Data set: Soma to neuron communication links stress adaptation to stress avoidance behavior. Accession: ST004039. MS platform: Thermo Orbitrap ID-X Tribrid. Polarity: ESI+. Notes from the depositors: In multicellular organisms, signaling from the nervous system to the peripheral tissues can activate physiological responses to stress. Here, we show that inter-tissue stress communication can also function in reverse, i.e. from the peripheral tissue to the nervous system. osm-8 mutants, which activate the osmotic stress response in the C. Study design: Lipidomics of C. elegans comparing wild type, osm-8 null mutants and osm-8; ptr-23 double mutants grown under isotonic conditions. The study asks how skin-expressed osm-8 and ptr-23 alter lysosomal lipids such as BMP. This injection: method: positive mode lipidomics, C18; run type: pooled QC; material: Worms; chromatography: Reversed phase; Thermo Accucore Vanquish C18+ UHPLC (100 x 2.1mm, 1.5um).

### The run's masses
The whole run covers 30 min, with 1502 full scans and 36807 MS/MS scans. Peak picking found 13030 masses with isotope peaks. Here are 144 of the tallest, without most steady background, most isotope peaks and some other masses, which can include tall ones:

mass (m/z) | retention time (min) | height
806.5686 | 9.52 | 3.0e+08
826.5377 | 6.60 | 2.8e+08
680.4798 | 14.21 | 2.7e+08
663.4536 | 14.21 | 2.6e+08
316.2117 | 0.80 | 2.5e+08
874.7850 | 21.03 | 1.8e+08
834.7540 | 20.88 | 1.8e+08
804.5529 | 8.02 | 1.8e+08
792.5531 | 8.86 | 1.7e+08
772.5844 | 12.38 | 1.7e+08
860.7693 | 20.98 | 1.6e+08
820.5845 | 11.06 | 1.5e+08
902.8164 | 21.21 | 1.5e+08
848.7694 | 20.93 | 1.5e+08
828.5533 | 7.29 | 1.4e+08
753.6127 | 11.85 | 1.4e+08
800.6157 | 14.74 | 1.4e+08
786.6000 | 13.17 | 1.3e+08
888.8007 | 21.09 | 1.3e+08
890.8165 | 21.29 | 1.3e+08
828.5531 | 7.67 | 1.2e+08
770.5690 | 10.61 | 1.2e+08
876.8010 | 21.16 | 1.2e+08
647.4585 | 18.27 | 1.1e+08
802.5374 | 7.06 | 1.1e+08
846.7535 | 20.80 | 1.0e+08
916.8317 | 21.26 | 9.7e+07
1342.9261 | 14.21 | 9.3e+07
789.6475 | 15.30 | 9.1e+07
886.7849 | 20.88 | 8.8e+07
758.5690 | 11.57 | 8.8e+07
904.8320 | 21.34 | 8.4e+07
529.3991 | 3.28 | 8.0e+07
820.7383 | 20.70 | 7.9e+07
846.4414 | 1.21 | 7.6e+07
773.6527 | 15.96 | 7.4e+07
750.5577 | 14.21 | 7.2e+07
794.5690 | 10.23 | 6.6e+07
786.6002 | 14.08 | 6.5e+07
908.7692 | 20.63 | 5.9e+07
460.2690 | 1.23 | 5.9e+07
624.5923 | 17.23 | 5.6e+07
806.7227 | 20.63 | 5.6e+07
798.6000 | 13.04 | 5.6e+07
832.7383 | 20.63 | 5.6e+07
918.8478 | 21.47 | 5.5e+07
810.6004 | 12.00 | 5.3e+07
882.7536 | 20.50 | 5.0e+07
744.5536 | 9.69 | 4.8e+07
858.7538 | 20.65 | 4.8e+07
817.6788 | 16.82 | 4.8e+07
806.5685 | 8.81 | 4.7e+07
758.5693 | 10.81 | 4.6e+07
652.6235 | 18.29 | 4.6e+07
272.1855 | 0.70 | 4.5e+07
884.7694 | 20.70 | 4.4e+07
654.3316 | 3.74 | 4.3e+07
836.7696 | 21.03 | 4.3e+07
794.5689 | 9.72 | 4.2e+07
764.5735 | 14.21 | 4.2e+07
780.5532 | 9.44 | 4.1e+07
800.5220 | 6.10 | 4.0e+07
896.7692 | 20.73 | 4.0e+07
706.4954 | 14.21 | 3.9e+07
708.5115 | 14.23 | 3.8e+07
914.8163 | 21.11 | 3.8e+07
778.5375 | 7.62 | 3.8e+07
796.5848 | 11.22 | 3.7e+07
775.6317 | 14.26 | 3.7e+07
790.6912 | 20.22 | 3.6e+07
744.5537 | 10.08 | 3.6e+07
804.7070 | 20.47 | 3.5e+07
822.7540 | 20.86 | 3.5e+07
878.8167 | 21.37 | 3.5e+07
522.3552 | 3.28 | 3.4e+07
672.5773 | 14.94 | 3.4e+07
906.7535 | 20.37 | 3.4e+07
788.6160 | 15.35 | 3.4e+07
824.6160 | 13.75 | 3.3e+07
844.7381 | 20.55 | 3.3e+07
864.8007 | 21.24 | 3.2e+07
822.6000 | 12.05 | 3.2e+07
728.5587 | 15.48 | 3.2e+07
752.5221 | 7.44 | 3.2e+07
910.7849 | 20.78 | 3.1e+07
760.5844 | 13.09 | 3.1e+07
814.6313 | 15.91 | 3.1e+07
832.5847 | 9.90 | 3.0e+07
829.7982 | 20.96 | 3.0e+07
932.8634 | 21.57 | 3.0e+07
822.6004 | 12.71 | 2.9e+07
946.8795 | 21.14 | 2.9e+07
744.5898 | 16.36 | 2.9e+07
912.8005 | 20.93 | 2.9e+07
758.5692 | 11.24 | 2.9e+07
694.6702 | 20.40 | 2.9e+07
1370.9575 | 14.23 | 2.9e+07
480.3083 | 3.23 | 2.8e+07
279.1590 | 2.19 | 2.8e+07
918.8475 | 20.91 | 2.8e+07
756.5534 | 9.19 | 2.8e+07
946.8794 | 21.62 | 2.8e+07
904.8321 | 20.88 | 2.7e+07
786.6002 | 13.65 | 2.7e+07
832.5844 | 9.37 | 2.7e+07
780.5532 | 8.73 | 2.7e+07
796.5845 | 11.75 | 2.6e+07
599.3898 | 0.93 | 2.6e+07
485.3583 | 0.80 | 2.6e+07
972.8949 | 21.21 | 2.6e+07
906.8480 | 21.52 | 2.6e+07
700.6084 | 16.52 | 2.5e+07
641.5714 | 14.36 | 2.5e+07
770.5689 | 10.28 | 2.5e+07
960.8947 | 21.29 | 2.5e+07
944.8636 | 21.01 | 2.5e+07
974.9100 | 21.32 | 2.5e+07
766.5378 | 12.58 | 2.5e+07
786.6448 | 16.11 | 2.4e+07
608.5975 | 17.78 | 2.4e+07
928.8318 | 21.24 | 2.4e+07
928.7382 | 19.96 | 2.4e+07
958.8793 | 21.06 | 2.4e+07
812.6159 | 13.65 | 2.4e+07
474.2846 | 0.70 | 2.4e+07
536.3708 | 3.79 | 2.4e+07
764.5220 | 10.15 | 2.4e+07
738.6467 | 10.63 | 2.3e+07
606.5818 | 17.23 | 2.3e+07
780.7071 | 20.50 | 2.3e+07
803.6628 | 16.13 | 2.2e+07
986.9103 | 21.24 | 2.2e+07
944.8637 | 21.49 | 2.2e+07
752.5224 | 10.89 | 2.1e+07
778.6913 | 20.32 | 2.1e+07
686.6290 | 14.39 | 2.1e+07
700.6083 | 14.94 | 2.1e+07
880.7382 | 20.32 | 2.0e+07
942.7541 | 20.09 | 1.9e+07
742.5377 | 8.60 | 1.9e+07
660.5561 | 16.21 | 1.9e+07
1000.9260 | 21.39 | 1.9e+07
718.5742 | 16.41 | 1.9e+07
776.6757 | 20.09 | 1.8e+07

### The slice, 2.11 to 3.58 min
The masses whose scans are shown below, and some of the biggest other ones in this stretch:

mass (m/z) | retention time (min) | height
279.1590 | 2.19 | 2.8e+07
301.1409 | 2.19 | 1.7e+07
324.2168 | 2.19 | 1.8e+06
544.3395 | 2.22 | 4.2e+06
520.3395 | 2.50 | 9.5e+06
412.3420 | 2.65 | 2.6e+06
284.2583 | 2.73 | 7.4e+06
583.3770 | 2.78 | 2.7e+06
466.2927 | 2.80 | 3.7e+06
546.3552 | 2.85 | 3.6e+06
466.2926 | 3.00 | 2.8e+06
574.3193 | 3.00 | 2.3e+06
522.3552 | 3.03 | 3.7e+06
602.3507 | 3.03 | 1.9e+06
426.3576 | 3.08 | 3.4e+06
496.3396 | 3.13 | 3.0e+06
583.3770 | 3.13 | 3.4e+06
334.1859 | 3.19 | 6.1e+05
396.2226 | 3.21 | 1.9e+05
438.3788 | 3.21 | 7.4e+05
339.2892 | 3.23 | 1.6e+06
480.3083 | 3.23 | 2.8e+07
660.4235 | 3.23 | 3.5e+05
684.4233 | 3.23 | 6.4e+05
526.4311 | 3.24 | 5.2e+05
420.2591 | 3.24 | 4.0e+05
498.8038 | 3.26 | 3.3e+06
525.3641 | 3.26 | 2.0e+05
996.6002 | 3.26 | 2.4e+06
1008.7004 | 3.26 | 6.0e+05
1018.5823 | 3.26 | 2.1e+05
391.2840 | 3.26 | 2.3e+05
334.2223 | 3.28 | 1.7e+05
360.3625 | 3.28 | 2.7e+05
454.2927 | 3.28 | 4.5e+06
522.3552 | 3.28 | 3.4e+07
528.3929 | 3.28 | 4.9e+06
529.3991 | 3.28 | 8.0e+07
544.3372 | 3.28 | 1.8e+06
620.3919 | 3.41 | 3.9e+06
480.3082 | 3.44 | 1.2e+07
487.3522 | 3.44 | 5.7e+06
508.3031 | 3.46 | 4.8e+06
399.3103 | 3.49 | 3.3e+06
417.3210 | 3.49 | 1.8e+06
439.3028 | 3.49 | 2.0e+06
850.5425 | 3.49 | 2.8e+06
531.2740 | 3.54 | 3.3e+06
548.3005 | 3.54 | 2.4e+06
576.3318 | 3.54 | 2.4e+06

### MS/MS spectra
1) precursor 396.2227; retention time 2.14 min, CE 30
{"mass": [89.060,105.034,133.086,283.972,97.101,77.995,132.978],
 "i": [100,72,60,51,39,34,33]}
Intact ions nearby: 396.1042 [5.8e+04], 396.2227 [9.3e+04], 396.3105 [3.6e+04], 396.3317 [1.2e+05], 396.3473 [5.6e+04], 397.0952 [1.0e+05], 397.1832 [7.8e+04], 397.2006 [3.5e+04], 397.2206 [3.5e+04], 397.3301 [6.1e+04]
Best ion formula, uncertain: C17H34NO9+. Another ion of the same compound would help confirm this. The spectrum may be mixed.
Fragment ions:
133.086 C6H13O3+
105.034 C7H5O+
97.101 C7H13+
89.060 C4H9O2+

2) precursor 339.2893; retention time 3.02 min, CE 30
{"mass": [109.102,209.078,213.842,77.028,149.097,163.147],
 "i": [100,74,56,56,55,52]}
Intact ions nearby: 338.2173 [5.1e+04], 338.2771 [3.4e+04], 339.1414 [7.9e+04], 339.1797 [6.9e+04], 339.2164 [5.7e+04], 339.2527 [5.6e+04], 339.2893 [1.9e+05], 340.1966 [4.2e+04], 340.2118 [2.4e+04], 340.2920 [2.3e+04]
Best ion formula, uncertain: C21H39O3+. The spectrum may be mixed.
Fragment ions:
163.147 C12H19+
149.097 C10H13O+
109.102 C8H13+
Possible structures for C21H38O3 [M+H]+ (probability):
Glycidyl oleate, CCCCCCCCC=CCCCCCCCC(=O)OCC1CO1 (0.39)
not listed (0.61)

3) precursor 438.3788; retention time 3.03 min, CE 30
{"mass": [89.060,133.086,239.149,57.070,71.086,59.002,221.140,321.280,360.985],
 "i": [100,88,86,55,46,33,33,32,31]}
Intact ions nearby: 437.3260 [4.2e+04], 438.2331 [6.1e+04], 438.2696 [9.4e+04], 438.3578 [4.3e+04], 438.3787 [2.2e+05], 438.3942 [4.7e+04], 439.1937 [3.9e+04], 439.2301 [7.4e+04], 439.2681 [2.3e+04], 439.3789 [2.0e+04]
Likely formula C23H48O6 ([M+NH4]+, ion C23H52NO6+). Likely class: Organooxygen compounds. The spectrum may be mixed.
Fragment ions:
239.149 C10H23O6+
71.086 C5H11+
57.070 C4H9+
Possible structures for C23H48O6 [M+NH4]+ (probability):
2-[2-[2-[2-(2-tridecoxyethoxy)ethoxy]ethoxy]ethoxy]ethanol, CCCCCCCCCCCCCOCCOCCOCCOCCOCCO (0.19)
CCCCCCCCCCCC(C)OCCOCCOCCOCCOCCO (in silico) (0.13)
not listed (0.68)

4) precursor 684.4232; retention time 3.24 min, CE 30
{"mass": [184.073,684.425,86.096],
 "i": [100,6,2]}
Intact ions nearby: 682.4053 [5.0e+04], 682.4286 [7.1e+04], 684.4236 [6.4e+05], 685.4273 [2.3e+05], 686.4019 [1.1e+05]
Formula candidates: C36H63NO9P+, score 0.88. If right, neutral C36H62NO9P, [M+H]+. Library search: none.

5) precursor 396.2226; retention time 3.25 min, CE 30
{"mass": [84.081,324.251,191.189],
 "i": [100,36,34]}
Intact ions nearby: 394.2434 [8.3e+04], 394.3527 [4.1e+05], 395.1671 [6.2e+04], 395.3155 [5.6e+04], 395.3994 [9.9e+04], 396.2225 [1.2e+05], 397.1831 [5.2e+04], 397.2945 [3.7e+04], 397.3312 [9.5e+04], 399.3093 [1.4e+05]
Best ion formula, uncertain: C17H34NO9+. Another ion of the same compound would help confirm this.
Fragment ions:
84.081 C5H10N+

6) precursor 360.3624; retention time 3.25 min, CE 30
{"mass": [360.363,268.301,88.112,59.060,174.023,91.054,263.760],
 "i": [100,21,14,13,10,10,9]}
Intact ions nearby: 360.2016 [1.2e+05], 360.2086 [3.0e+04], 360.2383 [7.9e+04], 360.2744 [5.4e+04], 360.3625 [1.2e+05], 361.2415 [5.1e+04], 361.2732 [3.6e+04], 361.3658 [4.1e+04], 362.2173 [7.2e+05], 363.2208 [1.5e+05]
Best ion formula, uncertain: C25H46N+. The spectrum may be mixed.

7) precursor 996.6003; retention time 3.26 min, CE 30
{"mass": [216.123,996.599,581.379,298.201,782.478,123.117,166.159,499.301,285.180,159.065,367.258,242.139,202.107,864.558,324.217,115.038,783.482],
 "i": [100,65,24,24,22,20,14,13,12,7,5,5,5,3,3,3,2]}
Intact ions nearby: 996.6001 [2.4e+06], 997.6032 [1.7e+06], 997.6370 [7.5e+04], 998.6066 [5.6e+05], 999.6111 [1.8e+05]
Small ions: 166.159 C11H20N+, 159.065 C7H11O4+, 123.117 C9H15+. Formula: undetermined. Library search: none.

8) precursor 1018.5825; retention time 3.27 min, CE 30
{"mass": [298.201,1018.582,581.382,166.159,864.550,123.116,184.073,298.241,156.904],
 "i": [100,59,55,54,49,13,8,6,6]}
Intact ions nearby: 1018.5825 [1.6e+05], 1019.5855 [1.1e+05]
Small ions: 166.159 C11H20N+, 123.116 C9H15+. Formula: undetermined. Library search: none.

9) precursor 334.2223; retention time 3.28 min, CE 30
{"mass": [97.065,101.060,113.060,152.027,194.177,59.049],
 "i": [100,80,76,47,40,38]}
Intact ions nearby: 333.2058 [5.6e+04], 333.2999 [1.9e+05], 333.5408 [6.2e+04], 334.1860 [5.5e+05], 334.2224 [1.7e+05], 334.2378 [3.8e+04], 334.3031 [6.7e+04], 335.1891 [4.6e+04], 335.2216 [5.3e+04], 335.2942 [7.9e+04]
Best ion formula, uncertain: C16H32NO6+. The spectrum may be mixed.
Fragment ions:
113.060 C6H9O2+
101.060 C5H9O2+
97.065 C6H9O+
59.049 C3H7O+

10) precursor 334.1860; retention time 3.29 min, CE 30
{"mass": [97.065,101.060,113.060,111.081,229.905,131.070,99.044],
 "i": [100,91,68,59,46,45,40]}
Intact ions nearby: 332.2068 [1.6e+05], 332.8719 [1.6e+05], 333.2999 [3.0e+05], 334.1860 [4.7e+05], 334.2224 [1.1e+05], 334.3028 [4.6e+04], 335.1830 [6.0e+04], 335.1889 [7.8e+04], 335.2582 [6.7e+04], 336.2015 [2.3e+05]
Likely formula C15H24O7 ([M+NH4]+, ion C15H28NO7+).
Fragment ions:
131.070 C6H11O3+
113.060 C6H9O2+
111.081 C7H11O+
101.060 C5H9O2+
99.044 C5H7O2+
97.065 C6H9O+

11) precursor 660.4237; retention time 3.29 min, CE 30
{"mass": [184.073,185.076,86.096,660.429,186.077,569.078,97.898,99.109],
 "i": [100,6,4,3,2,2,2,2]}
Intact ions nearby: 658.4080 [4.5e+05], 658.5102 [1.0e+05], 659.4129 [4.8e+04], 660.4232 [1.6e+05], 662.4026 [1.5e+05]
A weak lead: PS 28:1, C34H64NO10P, [M+H-H2O]+. This scan alone may not settle the call.
Fragment ions:
660.429 precursor
184.073 C5H15NO4P+

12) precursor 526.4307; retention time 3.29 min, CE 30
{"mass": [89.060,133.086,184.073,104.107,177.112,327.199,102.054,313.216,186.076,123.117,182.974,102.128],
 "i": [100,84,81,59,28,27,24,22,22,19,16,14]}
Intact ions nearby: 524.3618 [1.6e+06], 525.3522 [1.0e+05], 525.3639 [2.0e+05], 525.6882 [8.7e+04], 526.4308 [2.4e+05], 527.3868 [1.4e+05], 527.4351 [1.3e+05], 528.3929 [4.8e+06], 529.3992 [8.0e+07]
Small ions: 133.086 C6H13O3+, 123.117 C9H15+, 104.107 C5H14NO+, 102.128 C6H16N+, 102.054 C4H8NO2+, 89.060 C4H9O2+. Formula: undetermined. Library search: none.

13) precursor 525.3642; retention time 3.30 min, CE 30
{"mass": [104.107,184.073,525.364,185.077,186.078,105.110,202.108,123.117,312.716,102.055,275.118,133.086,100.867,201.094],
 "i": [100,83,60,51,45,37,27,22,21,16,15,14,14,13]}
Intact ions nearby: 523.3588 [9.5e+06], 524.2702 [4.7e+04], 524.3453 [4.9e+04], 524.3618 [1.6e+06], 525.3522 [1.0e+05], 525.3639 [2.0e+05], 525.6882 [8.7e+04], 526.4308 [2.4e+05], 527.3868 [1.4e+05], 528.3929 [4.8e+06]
Small ions: 133.086 C6H13O3+, 104.107 C5H14NO+, 102.055 C4H8NO2+. Formula: undetermined. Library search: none.

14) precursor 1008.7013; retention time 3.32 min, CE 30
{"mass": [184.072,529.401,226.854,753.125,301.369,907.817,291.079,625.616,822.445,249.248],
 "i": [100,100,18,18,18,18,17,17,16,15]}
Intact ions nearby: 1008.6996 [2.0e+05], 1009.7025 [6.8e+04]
Best ion formula, uncertain: C48H104N3O14P2+. Another ion of the same compound would help confirm this. Much of the strong signal is not assigned to this ion.

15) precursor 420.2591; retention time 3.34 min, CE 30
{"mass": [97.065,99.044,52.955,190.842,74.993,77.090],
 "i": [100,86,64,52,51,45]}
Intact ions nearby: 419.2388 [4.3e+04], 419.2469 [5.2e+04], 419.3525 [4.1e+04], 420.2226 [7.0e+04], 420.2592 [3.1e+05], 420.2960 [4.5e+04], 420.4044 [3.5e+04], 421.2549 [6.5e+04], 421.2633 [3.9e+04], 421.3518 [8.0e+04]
Best ion formula, uncertain: C20H38NO8+. This scan alone may not settle the call. Much of the strong signal is not assigned to this ion.

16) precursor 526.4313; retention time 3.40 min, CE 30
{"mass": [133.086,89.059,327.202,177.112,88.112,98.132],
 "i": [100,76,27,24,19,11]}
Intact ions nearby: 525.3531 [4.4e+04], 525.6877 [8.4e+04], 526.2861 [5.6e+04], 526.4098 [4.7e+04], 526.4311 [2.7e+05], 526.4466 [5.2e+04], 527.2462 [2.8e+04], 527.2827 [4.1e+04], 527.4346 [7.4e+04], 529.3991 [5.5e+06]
Likely formula C27H56O8 ([M+NH4]+, ion C27H60NO8+). Likely class: Organooxygen compounds.
Fragment ions:
327.202 C14H31O8+
Possible structures for C27H56O8 [M+NH4]+ (probability):
CCCCCCCCCCCCCOCCOCCOCCOCCOCCOCCOCCO (0.19)
CCCCCCCCCCCC(C)OCCOCCOCCOCCOCCOCCOCCO (in silico) (0.10)
not listed (0.71)

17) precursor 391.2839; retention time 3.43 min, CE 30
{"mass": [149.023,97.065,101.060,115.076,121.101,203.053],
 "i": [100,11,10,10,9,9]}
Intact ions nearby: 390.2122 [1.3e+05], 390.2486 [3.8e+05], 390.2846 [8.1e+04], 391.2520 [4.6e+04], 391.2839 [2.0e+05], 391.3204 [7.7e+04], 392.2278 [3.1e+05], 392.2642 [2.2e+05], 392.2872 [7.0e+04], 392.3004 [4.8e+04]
Ion formula C24H39O4+; adduct and structure open. Likely class: Benzene and substituted derivatives.
Fragment ions:
149.023 C8H5O3+
121.101 C9H13+
115.076 C6H11O2+
101.060 C5H9O2+
97.065 C6H9O+

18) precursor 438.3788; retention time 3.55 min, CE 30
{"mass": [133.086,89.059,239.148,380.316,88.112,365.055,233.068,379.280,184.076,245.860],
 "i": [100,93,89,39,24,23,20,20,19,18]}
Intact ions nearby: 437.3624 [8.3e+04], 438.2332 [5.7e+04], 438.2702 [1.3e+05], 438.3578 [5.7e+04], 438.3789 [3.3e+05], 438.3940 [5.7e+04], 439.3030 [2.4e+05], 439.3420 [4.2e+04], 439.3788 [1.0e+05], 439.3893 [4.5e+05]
Ion formula C23H52NO6+; adduct and structure open. Likely class: Organooxygen compounds.
Fragment ions:
239.148 C10H23O6+

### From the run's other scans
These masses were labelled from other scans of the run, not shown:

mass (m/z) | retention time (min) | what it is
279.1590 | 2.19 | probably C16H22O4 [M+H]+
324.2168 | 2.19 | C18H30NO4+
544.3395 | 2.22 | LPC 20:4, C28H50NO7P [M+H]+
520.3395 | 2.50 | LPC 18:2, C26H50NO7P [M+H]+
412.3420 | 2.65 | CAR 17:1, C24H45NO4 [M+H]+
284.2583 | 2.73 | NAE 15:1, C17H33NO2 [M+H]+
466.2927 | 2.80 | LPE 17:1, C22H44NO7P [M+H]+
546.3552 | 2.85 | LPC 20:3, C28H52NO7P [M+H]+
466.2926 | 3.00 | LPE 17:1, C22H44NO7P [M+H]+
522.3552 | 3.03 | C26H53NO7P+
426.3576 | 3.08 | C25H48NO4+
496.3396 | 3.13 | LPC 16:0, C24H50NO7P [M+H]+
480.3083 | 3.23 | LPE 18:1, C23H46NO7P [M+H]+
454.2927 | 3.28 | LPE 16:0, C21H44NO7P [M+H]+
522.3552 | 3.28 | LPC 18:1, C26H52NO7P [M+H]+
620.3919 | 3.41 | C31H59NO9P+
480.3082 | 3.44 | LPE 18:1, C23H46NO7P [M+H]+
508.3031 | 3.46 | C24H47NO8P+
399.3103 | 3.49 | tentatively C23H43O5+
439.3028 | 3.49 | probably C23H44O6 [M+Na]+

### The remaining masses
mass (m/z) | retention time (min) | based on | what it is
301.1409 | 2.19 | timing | probably [M+Na]+ of the molecule that gives 279.1590 (C16H22O4)
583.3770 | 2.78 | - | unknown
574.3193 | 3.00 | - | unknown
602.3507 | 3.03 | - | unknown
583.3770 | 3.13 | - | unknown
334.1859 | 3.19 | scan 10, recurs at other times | probably C15H24O7 [M+NH4]+ (perhaps background, or a peak's tail)
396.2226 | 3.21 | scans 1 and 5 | tentatively C17H34NO9+ (the spectrum may be mixed)
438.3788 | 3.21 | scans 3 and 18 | probably C23H48O6 [M+NH4]+ (the spectrum may be mixed)
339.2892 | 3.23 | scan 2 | tentatively C21H39O3+ (the spectrum may be mixed)
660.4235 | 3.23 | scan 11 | tentatively PS 28:1, C34H64NO10P [M+H-H2O]+
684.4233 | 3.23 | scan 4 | unknown
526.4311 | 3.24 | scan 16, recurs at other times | probably C27H56O8 [M+NH4]+ (perhaps background, or a peak's tail)
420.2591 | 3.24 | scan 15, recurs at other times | tentatively C20H38NO8+ (the spectrum may be mixed) (perhaps background, or a peak's tail)
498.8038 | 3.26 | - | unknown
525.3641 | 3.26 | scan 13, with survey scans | probably an isotope peak of 522.3552
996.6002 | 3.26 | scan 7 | unknown
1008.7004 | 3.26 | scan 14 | tentatively C48H104N3O14P2+ (the spectrum may be mixed)
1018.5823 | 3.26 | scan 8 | unknown
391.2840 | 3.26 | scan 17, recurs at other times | C24H39O4+ (perhaps background, or a peak's tail)
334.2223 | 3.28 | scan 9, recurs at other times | tentatively C16H32NO6+ (the spectrum may be mixed) (perhaps background, or a peak's tail)
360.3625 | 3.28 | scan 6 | tentatively C25H46N+ (the spectrum may be mixed)
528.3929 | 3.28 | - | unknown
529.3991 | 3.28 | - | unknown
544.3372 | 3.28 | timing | probably [M+Na]+ of the molecule that gives 522.3552 (LPC 18:1)
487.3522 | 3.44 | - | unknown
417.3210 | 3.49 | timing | probably [M+H]+ of the molecule that gives 439.3028 (C23H44O6)
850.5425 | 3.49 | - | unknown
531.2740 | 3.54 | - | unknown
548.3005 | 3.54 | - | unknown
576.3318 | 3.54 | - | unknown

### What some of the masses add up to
- At 2.19 min, 2 masses probably come from one molecule, C16H22O4: 279.1590 [M+H]+ and 301.1409 [M+Na]+.
- At 3.28 min, 2 masses probably come from one molecule, LPC 18:1 (C26H52NO7P): 522.3552 [M+H]+ and 544.3372 [M+Na]+.
- At 3.49 min, 2 masses probably come from one molecule, C23H44O6: 439.3028 [M+Na]+ and 417.3210 [M+H]+.